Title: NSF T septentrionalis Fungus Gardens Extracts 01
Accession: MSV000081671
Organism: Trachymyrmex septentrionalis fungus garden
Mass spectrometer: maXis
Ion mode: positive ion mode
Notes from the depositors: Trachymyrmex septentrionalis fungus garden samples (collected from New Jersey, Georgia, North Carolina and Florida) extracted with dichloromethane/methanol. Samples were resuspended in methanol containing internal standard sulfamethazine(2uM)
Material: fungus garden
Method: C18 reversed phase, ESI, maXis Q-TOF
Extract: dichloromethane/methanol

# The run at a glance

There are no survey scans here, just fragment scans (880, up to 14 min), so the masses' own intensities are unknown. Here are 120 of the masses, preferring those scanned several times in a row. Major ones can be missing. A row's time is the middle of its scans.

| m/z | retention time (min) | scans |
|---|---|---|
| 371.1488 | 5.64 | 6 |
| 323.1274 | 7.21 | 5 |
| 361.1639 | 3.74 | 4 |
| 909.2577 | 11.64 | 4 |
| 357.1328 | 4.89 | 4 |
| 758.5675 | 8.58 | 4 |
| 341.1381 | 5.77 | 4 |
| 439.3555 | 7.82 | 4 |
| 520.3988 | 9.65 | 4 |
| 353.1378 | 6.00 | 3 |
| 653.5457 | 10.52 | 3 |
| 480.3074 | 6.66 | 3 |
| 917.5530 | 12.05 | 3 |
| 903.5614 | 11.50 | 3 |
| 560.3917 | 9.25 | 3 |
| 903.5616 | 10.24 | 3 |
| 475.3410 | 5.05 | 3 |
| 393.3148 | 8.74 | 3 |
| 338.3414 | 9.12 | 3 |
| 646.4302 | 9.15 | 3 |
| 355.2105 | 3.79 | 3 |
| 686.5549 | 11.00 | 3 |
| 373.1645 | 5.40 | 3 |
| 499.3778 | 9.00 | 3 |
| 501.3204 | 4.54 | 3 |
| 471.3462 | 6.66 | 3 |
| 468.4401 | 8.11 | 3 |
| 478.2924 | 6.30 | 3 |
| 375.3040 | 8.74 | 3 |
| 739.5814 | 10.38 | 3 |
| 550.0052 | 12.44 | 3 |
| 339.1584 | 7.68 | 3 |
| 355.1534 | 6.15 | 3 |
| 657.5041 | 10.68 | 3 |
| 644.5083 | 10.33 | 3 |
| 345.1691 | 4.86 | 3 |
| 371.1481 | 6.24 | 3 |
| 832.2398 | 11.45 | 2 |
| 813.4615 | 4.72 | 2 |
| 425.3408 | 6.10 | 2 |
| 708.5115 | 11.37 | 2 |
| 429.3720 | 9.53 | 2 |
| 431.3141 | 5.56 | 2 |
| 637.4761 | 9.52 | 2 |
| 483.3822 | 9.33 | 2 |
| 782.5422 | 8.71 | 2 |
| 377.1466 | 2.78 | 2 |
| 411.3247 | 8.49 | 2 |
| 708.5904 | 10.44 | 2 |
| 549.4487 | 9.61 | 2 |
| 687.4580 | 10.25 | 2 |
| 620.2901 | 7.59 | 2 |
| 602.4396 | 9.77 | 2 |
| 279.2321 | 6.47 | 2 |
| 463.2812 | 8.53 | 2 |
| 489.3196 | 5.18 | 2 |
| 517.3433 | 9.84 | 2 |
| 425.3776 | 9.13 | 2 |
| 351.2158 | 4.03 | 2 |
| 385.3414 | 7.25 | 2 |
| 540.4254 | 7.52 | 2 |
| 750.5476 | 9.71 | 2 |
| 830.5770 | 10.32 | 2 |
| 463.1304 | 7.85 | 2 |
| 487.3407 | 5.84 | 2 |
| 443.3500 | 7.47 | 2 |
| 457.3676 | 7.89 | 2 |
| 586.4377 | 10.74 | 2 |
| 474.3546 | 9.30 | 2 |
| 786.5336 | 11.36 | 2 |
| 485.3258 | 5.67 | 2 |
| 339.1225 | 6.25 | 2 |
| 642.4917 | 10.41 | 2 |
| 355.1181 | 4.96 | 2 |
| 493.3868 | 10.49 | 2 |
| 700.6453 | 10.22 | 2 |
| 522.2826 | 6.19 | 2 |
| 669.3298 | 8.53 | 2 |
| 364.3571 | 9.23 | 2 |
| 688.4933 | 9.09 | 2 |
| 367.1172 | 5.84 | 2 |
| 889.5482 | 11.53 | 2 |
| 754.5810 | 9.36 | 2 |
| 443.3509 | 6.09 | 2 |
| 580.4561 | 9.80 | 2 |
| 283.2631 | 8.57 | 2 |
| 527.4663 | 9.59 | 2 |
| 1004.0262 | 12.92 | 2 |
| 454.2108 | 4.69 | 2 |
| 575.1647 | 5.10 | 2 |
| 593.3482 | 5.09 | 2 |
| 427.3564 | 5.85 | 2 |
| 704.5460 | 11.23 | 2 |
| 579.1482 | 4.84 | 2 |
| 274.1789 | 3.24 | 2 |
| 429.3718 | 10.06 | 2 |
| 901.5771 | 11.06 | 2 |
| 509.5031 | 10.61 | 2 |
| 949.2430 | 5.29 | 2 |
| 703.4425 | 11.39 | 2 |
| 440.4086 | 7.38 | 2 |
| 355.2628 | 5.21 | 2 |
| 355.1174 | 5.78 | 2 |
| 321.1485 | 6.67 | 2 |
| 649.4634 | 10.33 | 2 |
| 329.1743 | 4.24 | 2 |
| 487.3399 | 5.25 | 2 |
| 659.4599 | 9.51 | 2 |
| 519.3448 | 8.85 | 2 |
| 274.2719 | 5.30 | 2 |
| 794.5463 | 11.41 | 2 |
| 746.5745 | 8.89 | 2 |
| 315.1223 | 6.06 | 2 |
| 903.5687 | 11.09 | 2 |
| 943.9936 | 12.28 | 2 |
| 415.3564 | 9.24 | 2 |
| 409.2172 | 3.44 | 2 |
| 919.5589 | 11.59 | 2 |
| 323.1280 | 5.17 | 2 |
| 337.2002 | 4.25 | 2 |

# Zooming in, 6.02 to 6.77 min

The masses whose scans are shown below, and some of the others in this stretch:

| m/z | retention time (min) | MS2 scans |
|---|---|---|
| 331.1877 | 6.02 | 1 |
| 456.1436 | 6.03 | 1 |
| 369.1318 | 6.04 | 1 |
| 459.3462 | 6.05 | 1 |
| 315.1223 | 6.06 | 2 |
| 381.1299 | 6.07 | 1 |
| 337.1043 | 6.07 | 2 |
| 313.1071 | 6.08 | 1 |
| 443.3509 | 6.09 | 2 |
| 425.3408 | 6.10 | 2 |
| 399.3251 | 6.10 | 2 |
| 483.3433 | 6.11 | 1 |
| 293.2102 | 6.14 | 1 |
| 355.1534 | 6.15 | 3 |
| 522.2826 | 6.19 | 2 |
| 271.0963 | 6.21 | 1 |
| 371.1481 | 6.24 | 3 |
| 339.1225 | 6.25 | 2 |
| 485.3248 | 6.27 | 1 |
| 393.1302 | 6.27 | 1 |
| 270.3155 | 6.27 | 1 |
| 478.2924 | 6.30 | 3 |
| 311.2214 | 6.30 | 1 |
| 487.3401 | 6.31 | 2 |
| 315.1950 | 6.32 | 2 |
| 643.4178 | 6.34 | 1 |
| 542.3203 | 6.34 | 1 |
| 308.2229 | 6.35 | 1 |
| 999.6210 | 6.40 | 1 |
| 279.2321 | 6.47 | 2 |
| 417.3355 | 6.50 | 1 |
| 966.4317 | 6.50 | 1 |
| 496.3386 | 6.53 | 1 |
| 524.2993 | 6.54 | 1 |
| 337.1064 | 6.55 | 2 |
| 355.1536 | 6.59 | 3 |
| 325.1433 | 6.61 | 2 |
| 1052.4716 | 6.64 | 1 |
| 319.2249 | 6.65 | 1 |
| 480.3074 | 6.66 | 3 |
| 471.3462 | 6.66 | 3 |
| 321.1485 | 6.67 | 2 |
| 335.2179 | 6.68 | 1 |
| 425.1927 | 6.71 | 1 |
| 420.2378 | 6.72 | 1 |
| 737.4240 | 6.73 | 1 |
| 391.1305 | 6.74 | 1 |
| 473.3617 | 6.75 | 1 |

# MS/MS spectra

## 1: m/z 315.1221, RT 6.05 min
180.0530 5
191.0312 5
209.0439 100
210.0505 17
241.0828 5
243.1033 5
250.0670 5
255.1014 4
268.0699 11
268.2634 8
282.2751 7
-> Tentative composition C18H19O5+. (p = 0.77).
Peak assignments:
209.0439 C10H9O5+
255.1014 C16H15O3+ loss of C2H4O2

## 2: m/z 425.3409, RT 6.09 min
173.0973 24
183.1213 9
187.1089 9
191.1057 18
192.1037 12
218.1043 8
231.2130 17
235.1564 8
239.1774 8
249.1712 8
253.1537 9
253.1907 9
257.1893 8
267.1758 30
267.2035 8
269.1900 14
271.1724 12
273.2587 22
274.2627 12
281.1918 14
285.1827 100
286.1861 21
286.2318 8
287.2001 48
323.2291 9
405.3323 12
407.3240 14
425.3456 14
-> Tentative composition C29H45O2+.

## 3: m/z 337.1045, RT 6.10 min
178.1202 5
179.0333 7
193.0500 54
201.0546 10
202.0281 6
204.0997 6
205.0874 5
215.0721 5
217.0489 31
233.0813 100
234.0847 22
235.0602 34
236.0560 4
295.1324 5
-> Tentative composition C18H18NaO5+. (p = 0.54).
Peak assignments:
179.0333 C9H7O4+
193.0500 C10H9O4+
201.0546 C12H9O3+
217.0489 C12H9O4+
233.0813 C13H13O4+
235.0602 C12H11O5+

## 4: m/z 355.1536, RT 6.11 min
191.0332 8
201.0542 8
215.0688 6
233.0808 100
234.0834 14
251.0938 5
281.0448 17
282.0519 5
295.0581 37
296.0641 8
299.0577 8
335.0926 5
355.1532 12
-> C21H23O5+; most likely C21H22O5 as [M+H]+. No structure assigned. (p = 0.92).
Peak assignments:
191.0332 C10H7O4+
201.0542 C12H9O3+
233.0808 C13H13O4+
355.1532 C21H23O5+ (precursor)

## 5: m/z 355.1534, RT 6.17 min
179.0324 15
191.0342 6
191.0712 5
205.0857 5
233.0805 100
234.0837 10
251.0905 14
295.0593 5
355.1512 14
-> C21H23O5+; most likely C21H22O5 as [M+H]+. No structure assigned. (p = 0.92).
Peak assignments:
191.0342 C10H7O4+
205.0857 C12H13O3+
233.0805 C13H13O4+
251.0905 C13H15O5+
355.1512 C21H23O5+ (precursor)

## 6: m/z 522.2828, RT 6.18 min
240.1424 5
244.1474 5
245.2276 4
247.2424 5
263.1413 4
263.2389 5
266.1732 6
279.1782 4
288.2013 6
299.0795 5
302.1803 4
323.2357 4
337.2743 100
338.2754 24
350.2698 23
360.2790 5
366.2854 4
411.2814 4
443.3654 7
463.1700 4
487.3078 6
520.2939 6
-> Probably LPS 18:2, C24H44NO9P, as [M+H]+. (p = 0.74).
Peak assignments:
247.2424 C18H31+
263.1413 C12H24O4P+
337.2743 C21H37O3+
350.2698 C21H36NO3+
366.2854 C18H40NO6+

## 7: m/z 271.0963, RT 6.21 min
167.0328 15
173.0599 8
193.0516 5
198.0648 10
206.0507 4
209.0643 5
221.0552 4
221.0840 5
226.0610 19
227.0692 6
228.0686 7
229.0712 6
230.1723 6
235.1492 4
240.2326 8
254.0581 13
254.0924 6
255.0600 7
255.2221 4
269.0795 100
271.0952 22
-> Tentative composition C16H15O4+.

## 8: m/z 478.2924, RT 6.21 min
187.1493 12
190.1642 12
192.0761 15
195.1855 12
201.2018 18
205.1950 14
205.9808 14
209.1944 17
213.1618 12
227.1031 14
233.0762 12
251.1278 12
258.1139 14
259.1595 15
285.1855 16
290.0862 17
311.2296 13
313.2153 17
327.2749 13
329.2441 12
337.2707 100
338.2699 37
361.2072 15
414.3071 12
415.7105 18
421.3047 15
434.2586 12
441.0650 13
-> Tentative composition C23H45NO7P+.

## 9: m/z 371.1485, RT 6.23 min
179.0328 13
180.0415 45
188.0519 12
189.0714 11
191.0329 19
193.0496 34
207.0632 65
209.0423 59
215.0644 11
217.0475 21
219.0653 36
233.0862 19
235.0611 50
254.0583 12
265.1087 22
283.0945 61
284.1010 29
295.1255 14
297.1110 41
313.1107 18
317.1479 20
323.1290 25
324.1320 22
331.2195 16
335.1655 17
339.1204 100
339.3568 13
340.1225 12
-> Tentative composition C21H23O6+.

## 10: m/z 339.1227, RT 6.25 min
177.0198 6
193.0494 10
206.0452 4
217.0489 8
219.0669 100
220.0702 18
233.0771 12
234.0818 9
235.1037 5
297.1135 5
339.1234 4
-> Tentative composition C20H19O5+.

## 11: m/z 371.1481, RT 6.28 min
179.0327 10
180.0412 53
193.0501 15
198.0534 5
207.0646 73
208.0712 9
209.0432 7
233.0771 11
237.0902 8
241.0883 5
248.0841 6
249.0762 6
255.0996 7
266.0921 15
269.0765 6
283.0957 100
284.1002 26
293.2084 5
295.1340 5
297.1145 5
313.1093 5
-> Tentative composition C21H23O6+. This scan alone may not settle the call. (p = 0.79).
Peak assignments:
180.0412 C9H8O4+•
193.0501 C10H9O4+
207.0646 C11H11O4+
237.0902 C16H13O2+
249.0762 C13H13O5+
283.0957 C17H15O4+ loss of C4H8O2
295.1340 C19H19O3+ loss of C2H4O3

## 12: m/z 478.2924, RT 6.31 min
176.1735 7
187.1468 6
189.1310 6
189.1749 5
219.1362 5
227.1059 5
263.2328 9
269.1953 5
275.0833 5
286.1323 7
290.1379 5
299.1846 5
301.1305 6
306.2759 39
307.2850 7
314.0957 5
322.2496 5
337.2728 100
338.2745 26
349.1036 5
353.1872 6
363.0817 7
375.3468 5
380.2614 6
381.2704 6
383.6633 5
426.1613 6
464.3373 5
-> Level 3: LPE 18:2 | C23H44NO7P | [M+H]+.
Peak assignments:
227.1059 C15H15O2+
322.2496 C16H37NO3P+
337.2728 C21H37O3+

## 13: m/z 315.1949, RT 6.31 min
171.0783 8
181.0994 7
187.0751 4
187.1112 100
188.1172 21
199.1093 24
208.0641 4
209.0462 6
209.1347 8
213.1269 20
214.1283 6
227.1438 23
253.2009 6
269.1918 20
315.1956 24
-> Tentatively CC(C)c1ccc2c(c1)C(=O)CC1C(C)(C(=O)O)CCCC21C or a related isomer (C20H26O3, [M+H]+). This scan alone may not settle the call. (p = 0.57).
Structure candidates for C20H26O3 [M+H]+, most likely first:
CC(C)c1ccc2c(c1)C(=O)CC1C(C)(C(=O)O)CCCC21C 38%
CC(C)c1ccc2c(c1)C(=O)C(O)C1C(C)(C=O)CCCC21C 3%
other 59%
Peak assignments:
187.0751 C12H11O2+
187.1112 C13H15O+
213.1269 C15H17O+
227.1438 C16H19O+ loss of C4H8O2
315.1956 C20H27O3+ (precursor)

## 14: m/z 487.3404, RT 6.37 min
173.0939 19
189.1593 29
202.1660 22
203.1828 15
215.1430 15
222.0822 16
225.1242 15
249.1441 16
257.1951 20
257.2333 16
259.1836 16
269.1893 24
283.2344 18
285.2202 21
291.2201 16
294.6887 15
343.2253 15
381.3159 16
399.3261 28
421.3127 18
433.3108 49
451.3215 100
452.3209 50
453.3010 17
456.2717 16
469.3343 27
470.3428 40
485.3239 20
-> C30H47O5+; most likely C30H46O5 as [M+H]+. No structure assigned.

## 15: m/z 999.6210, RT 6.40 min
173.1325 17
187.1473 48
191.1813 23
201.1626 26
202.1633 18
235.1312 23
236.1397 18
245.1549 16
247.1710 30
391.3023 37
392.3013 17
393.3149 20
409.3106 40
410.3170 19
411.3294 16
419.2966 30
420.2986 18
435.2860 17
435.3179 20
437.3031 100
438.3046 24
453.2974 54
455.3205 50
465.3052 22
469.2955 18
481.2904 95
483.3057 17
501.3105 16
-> Unassigned.

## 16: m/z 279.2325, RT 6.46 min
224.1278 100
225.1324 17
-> Tentative composition C18H31O2+. Some main peaks are unassigned, so the spectrum may be mixed.

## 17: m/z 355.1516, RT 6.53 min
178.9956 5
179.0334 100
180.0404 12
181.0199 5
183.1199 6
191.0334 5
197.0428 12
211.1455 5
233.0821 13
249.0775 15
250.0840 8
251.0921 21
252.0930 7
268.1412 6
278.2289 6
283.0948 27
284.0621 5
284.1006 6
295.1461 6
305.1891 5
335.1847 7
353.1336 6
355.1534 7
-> Tentative composition C19H24NaO5+. (p = 0.59).
Peak assignments:
178.9956 C6H4NaO5+
179.0334 C9H7O4+
191.0334 C10H7O4+
197.0428 C7H10NaO5+
251.0921 C13H15O5+
283.0948 C15H16NaO4+ loss of C4H8O
355.1534 C19H24NaO5+ (precursor)

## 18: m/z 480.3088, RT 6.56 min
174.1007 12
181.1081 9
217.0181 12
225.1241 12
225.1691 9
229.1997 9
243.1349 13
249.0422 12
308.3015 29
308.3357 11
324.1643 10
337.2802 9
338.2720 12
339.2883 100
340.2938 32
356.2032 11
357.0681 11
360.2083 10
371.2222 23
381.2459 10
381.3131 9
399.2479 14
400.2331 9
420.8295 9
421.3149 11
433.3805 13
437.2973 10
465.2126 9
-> Level 3: LPE 18:1 | C23H46NO7P | [M+H]+.
Peak assignments:
225.1241 C9H22O4P+
243.1349 C9H24O5P+
339.2883 C21H39O3+
381.3131 C20H46O4P+ loss of C3HNO3

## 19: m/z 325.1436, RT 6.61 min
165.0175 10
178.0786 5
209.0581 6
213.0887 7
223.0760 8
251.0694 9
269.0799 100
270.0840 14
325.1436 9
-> C20H21O4+; most likely C20H20O4 as [M+H]+. No structure assigned. (p = 0.75).
Peak assignments:
165.0175 C8H5O4+
223.0760 C15H11O2+
251.0694 C16H11O3+ loss of C4H10O
269.0799 C16H13O4+ loss of C4H8
325.1436 C20H21O4+ (precursor)

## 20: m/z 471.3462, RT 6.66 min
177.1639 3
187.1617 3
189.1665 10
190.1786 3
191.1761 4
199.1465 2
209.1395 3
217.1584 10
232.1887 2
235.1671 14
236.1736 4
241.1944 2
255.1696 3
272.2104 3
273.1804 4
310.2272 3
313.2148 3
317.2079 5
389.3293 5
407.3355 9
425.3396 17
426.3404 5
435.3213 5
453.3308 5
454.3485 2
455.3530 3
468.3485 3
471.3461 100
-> Composition C30H47O4+; not identified further.

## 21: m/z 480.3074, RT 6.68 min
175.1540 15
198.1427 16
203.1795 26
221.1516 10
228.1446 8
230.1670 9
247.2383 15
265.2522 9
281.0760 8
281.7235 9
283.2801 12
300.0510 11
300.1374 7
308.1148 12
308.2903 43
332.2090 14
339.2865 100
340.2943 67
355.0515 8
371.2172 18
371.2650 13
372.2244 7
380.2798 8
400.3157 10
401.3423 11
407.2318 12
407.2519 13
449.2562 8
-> Fragments are those of a lysophosphatidylethanolamine. Mass fits LPE 18:1, C23H46NO7P, as [M+H]+.
Peak assignments:
203.1795 C15H23+
265.2522 C18H33O+
371.2172 C16H36O7P+
380.2798 C22H38NO4+

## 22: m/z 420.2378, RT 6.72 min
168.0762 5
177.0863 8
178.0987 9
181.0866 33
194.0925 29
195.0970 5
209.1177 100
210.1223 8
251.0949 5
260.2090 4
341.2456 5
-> Tentative composition C23H34NO6+. This ion alone may not settle the call. (p = 0.78).
Peak assignments:
181.0866 C10H13O3+
209.1177 C12H17O3+

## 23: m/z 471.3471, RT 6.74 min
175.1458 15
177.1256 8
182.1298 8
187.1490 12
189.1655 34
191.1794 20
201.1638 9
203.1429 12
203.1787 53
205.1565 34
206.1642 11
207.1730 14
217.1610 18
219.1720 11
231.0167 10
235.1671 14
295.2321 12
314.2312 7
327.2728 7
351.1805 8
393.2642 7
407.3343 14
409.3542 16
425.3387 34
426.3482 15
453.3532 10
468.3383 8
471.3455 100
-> Composition C30H47O4+; not identified further.

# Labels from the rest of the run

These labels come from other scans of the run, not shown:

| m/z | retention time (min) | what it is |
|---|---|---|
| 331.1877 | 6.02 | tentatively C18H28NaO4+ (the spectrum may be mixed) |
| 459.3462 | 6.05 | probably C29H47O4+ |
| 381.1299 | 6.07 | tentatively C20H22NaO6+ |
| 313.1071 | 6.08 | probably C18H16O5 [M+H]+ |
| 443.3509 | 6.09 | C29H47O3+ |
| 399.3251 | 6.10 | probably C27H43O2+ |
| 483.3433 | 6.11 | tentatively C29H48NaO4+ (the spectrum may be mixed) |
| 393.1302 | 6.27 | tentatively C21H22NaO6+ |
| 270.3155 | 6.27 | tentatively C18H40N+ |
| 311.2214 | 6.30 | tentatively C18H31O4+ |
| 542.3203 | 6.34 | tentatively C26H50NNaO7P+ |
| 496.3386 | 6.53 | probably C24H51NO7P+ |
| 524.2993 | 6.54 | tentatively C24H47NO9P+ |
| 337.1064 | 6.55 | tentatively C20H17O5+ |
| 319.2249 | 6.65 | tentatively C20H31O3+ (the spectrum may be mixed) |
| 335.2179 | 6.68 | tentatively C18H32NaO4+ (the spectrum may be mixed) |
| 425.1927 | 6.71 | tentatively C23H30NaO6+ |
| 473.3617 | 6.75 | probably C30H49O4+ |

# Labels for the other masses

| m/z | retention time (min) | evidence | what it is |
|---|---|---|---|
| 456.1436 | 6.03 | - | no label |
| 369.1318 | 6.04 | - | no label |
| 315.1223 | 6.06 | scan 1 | tentatively C18H19O5+ |
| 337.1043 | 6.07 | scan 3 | tentatively C18H18NaO5+ |
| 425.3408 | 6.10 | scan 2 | tentatively C29H45O2+ |
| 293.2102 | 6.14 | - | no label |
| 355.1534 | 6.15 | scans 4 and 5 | probably C21H22O5 [M+H]+ |
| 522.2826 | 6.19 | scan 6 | likely LPS 18:2, C24H44NO9P [M+H]+ |
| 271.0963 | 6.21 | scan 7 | tentatively C16H15O4+ |
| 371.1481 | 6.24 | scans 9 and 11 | tentatively C21H23O6+ |
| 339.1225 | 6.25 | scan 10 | tentatively C20H19O5+ |
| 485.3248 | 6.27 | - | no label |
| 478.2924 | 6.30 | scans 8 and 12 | LPE 18:2, C23H44NO7P [M+H]+ |
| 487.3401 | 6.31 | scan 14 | probably C30H46O5 [M+H]+ |
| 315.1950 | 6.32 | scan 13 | tentatively CC(C)c1ccc2c(c1)C(=O)CC1C(C)(C(=O)O)CCCC21C or an isomer, C20H26O3 [M+H]+ |
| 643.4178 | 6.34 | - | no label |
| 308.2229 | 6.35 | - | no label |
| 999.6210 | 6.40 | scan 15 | no label |
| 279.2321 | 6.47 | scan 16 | tentatively C18H31O2+ (the spectrum may be mixed) |
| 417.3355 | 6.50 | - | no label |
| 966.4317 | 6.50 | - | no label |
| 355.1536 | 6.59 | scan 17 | tentatively C19H24NaO5+ |
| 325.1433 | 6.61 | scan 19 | probably C20H20O4 [M+H]+ |
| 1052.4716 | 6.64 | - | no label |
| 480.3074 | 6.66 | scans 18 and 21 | LPE 18:1, C23H46NO7P [M+H]+ |
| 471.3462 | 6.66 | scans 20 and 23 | probably C30H47O4+ |
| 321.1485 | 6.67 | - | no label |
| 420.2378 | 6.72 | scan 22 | tentatively C23H34NO6+ |
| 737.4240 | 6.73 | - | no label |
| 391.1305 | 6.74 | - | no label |